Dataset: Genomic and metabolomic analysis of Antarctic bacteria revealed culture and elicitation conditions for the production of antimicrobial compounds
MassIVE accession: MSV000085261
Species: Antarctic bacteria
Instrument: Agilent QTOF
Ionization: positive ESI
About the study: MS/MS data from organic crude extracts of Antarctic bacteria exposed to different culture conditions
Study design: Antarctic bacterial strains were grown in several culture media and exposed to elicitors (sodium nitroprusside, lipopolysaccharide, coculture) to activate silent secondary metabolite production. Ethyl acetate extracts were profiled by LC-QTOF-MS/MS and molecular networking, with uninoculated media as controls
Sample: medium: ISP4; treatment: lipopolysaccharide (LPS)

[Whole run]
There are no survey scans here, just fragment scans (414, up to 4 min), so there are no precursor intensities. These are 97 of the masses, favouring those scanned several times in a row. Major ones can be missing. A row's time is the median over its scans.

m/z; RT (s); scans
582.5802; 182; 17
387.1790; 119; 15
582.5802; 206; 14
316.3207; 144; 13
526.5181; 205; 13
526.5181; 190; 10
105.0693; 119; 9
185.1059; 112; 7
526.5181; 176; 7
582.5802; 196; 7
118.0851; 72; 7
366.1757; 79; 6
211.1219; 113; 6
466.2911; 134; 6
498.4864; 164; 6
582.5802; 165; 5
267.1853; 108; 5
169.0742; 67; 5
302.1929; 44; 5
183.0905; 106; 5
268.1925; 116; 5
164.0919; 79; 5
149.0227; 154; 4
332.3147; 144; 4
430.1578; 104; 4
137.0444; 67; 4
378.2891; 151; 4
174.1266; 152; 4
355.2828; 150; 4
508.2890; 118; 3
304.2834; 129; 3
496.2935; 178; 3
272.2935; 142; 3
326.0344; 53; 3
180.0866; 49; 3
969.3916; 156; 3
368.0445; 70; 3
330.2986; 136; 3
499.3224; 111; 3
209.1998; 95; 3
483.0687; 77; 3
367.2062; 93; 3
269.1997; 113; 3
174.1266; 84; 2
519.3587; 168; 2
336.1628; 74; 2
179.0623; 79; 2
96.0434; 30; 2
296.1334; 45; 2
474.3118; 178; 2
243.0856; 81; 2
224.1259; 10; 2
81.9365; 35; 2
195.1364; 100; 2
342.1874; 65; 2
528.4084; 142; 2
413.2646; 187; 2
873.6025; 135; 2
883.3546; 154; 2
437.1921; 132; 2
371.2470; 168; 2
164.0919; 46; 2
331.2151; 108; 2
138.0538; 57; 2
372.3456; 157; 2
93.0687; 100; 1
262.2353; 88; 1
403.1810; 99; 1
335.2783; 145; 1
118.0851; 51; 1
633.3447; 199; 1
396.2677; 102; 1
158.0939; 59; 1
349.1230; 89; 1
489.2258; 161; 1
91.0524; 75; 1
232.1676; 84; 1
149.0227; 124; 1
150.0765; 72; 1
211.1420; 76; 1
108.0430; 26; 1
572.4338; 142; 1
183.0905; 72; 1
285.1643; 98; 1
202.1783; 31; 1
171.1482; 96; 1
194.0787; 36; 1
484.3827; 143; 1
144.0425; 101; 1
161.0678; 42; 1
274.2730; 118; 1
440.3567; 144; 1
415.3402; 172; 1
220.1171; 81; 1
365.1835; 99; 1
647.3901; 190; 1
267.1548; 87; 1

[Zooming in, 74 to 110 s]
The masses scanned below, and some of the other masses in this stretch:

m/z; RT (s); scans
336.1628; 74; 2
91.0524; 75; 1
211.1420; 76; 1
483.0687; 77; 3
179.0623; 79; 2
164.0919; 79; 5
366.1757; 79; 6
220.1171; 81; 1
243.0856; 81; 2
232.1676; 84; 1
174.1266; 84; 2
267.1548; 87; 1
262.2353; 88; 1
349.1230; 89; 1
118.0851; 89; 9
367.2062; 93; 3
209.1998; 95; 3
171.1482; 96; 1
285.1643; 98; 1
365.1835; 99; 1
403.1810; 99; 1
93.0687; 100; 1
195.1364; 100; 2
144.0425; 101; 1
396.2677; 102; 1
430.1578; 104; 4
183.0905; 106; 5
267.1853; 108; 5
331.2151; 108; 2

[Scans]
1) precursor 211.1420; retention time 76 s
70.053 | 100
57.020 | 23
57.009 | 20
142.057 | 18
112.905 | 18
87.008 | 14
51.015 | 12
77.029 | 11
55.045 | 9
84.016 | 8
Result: Tentative composition C11H19N2O2+. This scan alone may not settle the call.

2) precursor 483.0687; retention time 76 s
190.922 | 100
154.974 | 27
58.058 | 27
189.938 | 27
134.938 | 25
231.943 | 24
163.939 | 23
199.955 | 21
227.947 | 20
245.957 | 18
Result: Likely inorganic or metal-containing ion.

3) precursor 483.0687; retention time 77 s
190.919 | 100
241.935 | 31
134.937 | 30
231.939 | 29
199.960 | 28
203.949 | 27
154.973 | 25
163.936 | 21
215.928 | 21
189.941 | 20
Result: Likely inorganic or metal-containing ion.

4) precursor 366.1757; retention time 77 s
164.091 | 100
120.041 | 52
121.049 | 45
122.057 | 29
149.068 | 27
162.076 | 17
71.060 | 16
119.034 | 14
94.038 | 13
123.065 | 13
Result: Likely formula C16H23N5O5 ([M+H]+, ion C16H24N5O5+). Class: Purine nucleosides.
Structure candidates for C16H23N5O5 [M+H]+, most likely first: 9% CN(C)c1ncnc2c1ncn2C1OC(CO)C(O)C1OC1CCCO1; 8% CCCC(=O)OCC1OC(n2cnc3c(N(C)C)ncnc32)C(O)C1O (in silico); 5% CC(C)C(=O)OCC1OC(n2cnc3c(N(C)C)ncnc32)C(O)C1O (in silico); 78% not listed

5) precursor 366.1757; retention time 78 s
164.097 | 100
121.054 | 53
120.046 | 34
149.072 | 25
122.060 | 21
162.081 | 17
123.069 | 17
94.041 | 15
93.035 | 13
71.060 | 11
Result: Tentative composition C16H24N5O5+. This scan alone may not settle the call. Much of the strong signal is not assigned to this ion.

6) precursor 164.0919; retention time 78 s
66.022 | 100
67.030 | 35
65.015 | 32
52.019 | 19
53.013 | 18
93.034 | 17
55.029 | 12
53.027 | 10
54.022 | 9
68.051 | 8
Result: Peaks explained: 67.030 C3H3N2+, 55.029 C2H3N2+, 53.013 C2HN2+, 52.019 C3H2N+. Likely 6-dimethylaminopurine, CN(C)c1ncnc2nc[nH]c12 (C7H9N5, [M+H]+).
Structure candidates for C7H9N5 [M+H]+, most likely first: 87% 6-dimethylaminopurine, CN(C)c1ncnc2nc[nH]c12; 13% not listed

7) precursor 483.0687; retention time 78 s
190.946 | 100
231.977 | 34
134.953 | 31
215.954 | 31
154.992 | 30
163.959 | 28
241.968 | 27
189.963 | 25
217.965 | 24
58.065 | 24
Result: Likely inorganic or metal-containing ion. This scan alone may not settle the call.

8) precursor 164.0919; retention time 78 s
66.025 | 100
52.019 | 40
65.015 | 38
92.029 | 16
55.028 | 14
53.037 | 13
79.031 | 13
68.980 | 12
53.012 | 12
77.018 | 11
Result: The ion is C7H10N5+. This scan alone may not settle the call. Much of the strong signal is not assigned to this ion.

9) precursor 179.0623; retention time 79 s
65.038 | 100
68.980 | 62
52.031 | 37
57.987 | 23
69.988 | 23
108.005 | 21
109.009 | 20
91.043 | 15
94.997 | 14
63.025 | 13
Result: Tentatively N,N-dimethyl-1,3-benzothiazol-2-amine, CN(C)c1nc2ccccc2s1 (C9H10N2S, [M+H]+).
Structure candidates for C9H10N2S [M+H]+, most likely first: 59% N,N-dimethyl-1,3-benzothiazol-2-amine, CN(C)c1nc2ccccc2s1; 41% not listed

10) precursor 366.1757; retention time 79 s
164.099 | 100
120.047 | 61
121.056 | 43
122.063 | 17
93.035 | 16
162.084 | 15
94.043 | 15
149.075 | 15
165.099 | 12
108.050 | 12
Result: Tentative composition C16H24N5O5+. This scan alone may not settle the call. Much of the strong signal is not assigned to this ion.

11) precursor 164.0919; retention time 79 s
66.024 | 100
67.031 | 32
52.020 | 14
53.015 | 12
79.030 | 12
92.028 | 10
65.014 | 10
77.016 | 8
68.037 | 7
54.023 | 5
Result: The ion is C7H10N5+. This scan alone may not settle the call. Much of the strong signal is not assigned to this ion.

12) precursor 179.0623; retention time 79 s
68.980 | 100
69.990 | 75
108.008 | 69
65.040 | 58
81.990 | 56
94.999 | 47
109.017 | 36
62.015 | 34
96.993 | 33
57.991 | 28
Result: Tentative composition C9H11N2S+. This scan alone may not settle the call. Much of the strong signal is not assigned to this ion.

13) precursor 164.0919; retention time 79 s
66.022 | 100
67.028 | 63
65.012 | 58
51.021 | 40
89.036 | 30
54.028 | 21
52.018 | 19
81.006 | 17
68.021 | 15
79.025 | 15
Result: Likely formula C7H9N5 ([M+H]+, ion C7H10N5+). This scan alone may not settle the call.
Structure candidates for C7H9N5 [M+H]+, most likely first: 24% 6-dimethylaminopurine, CN(C)c1ncnc2nc[nH]c12; 6% N,N-dimethylpurin-4-amine, CN(C)C12N=CN=CC1=NC=N2; 70% not listed

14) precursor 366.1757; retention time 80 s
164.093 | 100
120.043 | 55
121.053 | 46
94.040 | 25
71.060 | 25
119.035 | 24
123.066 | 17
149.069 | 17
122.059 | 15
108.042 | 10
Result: Likely formula C16H23N5O5 ([M+H]+, ion C16H24N5O5+).
Structure candidates for C16H23N5O5 [M+H]+, most likely first: 9% CN(C)c1ncnc2c1ncn2C1OC(CO)C(O)C1OC1CCCO1; 8% CCCC(=O)OCC1OC(n2cnc3c(N(C)C)ncnc32)C(O)C1O (in silico); 5% CC(C)C(=O)OCC1OC(n2cnc3c(N(C)C)ncnc32)C(O)C1O (in silico); 78% not listed

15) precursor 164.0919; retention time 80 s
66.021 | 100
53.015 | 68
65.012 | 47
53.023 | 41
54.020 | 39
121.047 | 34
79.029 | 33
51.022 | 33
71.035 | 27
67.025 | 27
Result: Likely 6-dimethylaminopurine, CN(C)c1ncnc2nc[nH]c12 (C7H9N5, [M+H]+).
Structure candidates for C7H9N5 [M+H]+, most likely first: 83% 6-dimethylaminopurine, CN(C)c1ncnc2nc[nH]c12; 17% not listed

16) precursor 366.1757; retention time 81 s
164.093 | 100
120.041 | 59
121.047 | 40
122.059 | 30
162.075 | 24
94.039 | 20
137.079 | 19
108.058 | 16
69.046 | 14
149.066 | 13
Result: Assigned ions: 137.079 C5H13O4+, 122.059 C7H8NO+, 94.039 C4H4N3+. The ion is C16H24N5O5+. Class: Purine nucleosides.
Structure candidates for C16H23N5O5 [M+H]+, most likely first: 10% CN(C)c1ncnc2c1ncn2C1OC(CO)C(O)C1OC1CCCO1; 4% CCCC(=O)OCC1OC(n2cnc3c(N(C)C)ncnc32)C(O)C1O (in silico); 86% not listed

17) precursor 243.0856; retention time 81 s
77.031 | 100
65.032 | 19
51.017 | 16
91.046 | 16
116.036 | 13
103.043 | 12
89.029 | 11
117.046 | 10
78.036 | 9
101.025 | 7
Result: The ion is C12H11N4O2+. This scan alone may not settle the call. Much of the strong signal is not assigned to this ion.

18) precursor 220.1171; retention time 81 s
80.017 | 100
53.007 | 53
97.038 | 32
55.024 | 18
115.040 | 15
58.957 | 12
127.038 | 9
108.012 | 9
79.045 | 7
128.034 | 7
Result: Tentative composition C10H14N5O+. This scan alone may not settle the call. Much of the strong signal is not assigned to this ion.

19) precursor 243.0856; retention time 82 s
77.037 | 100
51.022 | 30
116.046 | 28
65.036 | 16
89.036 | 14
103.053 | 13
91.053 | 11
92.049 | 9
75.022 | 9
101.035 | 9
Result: Marker ions: 77.037 phenyl. C12H10N4O2, [M+H]+: lumichrome or an isomer (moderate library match). n1c2cc(C)c(C)cc2nc2c(=O)[nH]c(=O)[nH]c12. Compound class: Organoheterocyclic compounds > Pteridines and derivatives.

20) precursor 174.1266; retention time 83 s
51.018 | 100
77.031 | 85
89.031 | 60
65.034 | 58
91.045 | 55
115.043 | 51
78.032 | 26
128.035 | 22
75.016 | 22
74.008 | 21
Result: Tentative composition C12H16N+. This scan alone may not settle the call. Much of the strong signal is not assigned to this ion.

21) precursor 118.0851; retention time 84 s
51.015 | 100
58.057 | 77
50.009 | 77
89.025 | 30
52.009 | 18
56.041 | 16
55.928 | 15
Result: The ion is C5H12NO2+. Much of the strong signal is not assigned to this ion.

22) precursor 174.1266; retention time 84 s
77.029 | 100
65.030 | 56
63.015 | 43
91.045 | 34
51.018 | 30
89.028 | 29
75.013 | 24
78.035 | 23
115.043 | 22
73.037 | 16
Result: Tentative composition C12H16N+. Much of the strong signal is not assigned to this ion.

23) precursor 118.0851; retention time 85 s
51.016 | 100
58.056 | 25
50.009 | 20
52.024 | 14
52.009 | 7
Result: The ion is C5H12NO2+. This scan alone may not settle the call. Much of the strong signal is not assigned to this ion.

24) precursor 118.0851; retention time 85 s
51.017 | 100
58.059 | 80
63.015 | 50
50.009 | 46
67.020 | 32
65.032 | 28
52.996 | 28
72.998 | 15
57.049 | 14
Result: The ion is C5H12NO2+. This scan alone may not settle the call. Much of the strong signal is not assigned to this ion.

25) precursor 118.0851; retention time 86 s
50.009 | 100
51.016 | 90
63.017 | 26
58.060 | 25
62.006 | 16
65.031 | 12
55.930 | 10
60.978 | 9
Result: The ion is C5H12NO2+. This scan alone may not settle the call. Much of the strong signal is not assigned to this ion.

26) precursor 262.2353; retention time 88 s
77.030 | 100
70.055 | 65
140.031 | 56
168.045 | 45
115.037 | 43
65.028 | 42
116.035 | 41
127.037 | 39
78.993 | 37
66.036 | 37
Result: Tentative composition C14H32NO3+. This scan alone may not settle the call. Much of the strong signal is not assigned to this ion.

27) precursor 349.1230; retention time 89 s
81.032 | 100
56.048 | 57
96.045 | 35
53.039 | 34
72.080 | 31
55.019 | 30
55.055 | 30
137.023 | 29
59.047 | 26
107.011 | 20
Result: By mass alone: 72.080 C4H10N+, 56.048 C3H6N+, 55.055 C4H7+, 55.019 C3H3O+, 53.039 C4H5+. Formula: undetermined. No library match.

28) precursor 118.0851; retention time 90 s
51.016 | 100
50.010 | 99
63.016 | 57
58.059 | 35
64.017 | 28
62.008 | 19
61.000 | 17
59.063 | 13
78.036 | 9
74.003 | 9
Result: The ion is C5H12NO2+. This scan alone may not settle the call. Much of the strong signal is not assigned to this ion.

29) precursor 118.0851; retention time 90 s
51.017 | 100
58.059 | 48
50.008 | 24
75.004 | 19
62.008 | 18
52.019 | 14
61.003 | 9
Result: The ion is C5H12NO2+. This scan alone may not settle the call. Much of the strong signal is not assigned to this ion.

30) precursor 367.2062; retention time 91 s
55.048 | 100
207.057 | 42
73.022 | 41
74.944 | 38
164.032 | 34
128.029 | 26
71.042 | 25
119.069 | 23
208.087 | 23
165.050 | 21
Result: By mass alone: 119.069 C5H11O3+. Formula: undetermined. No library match.

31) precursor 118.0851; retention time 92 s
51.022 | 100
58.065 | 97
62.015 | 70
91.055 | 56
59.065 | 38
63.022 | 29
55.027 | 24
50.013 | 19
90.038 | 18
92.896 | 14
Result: Neutral losses: C2H4O2 to 58.065. Fragment formulas: 58.065 C3H8N+, 51.022 C4H3+. Tentative composition C5H12NO2+.

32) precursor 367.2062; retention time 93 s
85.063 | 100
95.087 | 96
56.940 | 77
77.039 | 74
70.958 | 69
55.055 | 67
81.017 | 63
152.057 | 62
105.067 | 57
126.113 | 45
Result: By mass alone: 77.039 C6H5+, 55.055 C4H7+. Formula: undetermined. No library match.

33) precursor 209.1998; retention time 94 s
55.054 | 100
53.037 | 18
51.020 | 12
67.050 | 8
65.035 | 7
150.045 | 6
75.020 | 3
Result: The ion is C13H25N2+.
Structure candidates for C13H24N2 [M+H]+, most likely first: 14% N,N'-dicyclohexylmethanimidamide, C(=NC1CCCCC1)NC1CCCCC1; 86% not listed

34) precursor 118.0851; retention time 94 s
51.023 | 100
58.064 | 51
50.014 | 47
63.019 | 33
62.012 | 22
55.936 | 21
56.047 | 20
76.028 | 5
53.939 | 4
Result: Neutral losses: C2H4O2 to 58.064. The ion is C5H12NO2+. This scan alone may not settle the call.

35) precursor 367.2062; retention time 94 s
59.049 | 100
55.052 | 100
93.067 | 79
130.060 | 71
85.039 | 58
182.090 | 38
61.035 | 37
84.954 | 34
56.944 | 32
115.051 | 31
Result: By mass alone: 85.039 C3H5N2O+, 59.049 C3H7O+, 55.052 C4H7+. Formula: undetermined. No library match.

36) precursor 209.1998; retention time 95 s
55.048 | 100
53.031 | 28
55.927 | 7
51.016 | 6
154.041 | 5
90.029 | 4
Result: Tentative composition C13H25N2+. This scan alone may not settle the call. Much of the strong signal is not assigned to this ion.

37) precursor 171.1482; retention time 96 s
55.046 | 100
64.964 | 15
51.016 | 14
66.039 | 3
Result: The ion is C9H19N2O+. This scan alone may not settle the call. Much of the strong signal is not assigned to this ion.

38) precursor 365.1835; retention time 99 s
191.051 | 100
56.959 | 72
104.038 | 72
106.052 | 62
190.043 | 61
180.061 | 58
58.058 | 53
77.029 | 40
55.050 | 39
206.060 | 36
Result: The ion is C22H25N2O3+. This scan alone may not settle the call. Much of the strong signal is not assigned to this ion.

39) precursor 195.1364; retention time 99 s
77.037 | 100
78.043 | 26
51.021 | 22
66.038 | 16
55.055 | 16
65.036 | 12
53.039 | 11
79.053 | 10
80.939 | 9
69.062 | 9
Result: Likely formula C12H18O2 ([M+H]+, ion C12H19O2+). This scan alone may not settle the call.

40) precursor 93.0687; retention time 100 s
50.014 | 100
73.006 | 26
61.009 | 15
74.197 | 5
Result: Tentative composition C7H9+.

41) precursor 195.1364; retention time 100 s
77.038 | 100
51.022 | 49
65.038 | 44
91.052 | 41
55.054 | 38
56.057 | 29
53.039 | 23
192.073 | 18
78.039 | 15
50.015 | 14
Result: Likely formula C12H18O2 ([M+H]+, ion C12H19O2+).

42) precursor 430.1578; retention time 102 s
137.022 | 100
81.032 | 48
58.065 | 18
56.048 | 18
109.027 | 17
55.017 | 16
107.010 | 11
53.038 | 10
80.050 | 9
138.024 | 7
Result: By mass alone: 80.050 C5H6N+, 58.065 C3H8N+, 56.048 C3H6N+, 55.017 C3H3O+. Formula candidates: C21H24N3O7+ 0.16. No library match.

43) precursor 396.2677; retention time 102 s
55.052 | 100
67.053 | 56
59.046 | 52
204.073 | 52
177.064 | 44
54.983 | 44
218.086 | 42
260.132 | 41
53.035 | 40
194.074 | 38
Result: By mass alone: 55.052 C4H7+. Formula: undetermined. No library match.

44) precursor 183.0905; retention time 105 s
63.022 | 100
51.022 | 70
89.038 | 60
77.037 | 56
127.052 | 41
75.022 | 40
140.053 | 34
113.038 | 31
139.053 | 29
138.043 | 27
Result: Likely formula C12H10N2 ([M+H]+, ion C12H11N2+).
Structure candidates for C12H10N2 [M+H]+, most likely first: 7% 5,10-dihydrophenazine, c1ccc2c(c1)Nc1ccccc1N2; 5% 9H-carbazol-3-amine, Nc1ccc2[nH]c3ccccc3c2c1; 88% not listed

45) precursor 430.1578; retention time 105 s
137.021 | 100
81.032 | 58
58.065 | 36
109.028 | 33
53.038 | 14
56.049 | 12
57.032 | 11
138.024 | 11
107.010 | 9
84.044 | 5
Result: By mass alone: 58.065 C3H8N+, 57.032 C3H5O+, 56.049 C3H6N+. Formula: undetermined. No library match.

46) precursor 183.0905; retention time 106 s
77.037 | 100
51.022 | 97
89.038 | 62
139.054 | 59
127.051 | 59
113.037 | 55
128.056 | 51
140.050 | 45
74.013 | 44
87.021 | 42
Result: Likely formula C12H10N2 ([M+H]+, ion C12H11N2+).
Structure candidates for C12H10N2 [M+H]+, most likely first: 7% 5,10-dihydrophenazine, c1ccc2c(c1)Nc1ccccc1N2; 5% 9H-carbazol-3-amine, Nc1ccc2[nH]c3ccccc3c2c1; 88% not listed

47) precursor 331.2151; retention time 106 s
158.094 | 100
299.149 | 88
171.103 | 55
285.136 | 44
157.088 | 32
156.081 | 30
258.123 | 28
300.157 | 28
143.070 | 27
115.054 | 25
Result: Fragments: 158.094 C11H12N+, 156.081 C11H10N+, 115.054 C9H7+. Tentatively CN1C(=CC2=[N+](C)c3ccccc3C2(C)C)C(C)(C)c2ccccc21 (C23H27N2, [M]+).
Structure candidates for C23H27N2 [M]+, most likely first: 59% CN1C(=CC2=[N+](C)c3ccccc3C2(C)C)C(C)(C)c2ccccc21; 41% not listed

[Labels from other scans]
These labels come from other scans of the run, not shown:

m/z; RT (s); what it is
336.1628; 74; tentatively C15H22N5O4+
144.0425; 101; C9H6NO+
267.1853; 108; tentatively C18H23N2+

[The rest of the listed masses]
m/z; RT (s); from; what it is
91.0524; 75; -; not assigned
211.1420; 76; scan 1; tentatively C11H19N2O2+
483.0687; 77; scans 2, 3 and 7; probably an inorganic or metal-containing ion
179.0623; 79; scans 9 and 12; tentatively N,N-dimethyl-1,3-benzothiazol-2-amine, C9H10N2S [M+H]+, usually a lab contaminant
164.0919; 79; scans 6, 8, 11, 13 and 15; likely 6-dimethylaminopurine, C7H9N5 [M+H]+
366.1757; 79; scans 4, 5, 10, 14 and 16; probably C16H23N5O5 [M+H]+
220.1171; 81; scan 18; tentatively C10H14N5O+ (the spectrum may be mixed)
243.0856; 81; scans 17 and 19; tentatively lumichrome or an isomer, C12H10N4O2 [M+H]+
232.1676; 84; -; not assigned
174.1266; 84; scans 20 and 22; tentatively C12H16N+ (the spectrum may be mixed)
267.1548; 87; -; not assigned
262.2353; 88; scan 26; tentatively C14H32NO3+ (the spectrum may be mixed)
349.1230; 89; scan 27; not assigned
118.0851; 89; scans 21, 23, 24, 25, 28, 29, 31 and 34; probably C5H12NO2+ (the spectrum may be mixed)
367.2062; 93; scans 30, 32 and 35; not assigned
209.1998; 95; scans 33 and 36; C13H25N2+
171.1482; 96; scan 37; probably C9H19N2O+ (the spectrum may be mixed)
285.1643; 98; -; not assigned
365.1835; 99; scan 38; probably C22H25N2O3+ (the spectrum may be mixed)
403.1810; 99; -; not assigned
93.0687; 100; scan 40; tentatively C7H9+
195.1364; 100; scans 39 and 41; probably C12H18O2 [M+H]+
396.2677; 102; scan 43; not assigned
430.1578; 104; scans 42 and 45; not assigned
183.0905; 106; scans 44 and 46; probably C12H10N2 [M+H]+
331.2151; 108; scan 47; tentatively CN1C(=CC2=[N+](C)c3ccccc3C2(C)C)C(C)(C)c2ccccc21, C23H27N2 [M]+, usually a lab contaminant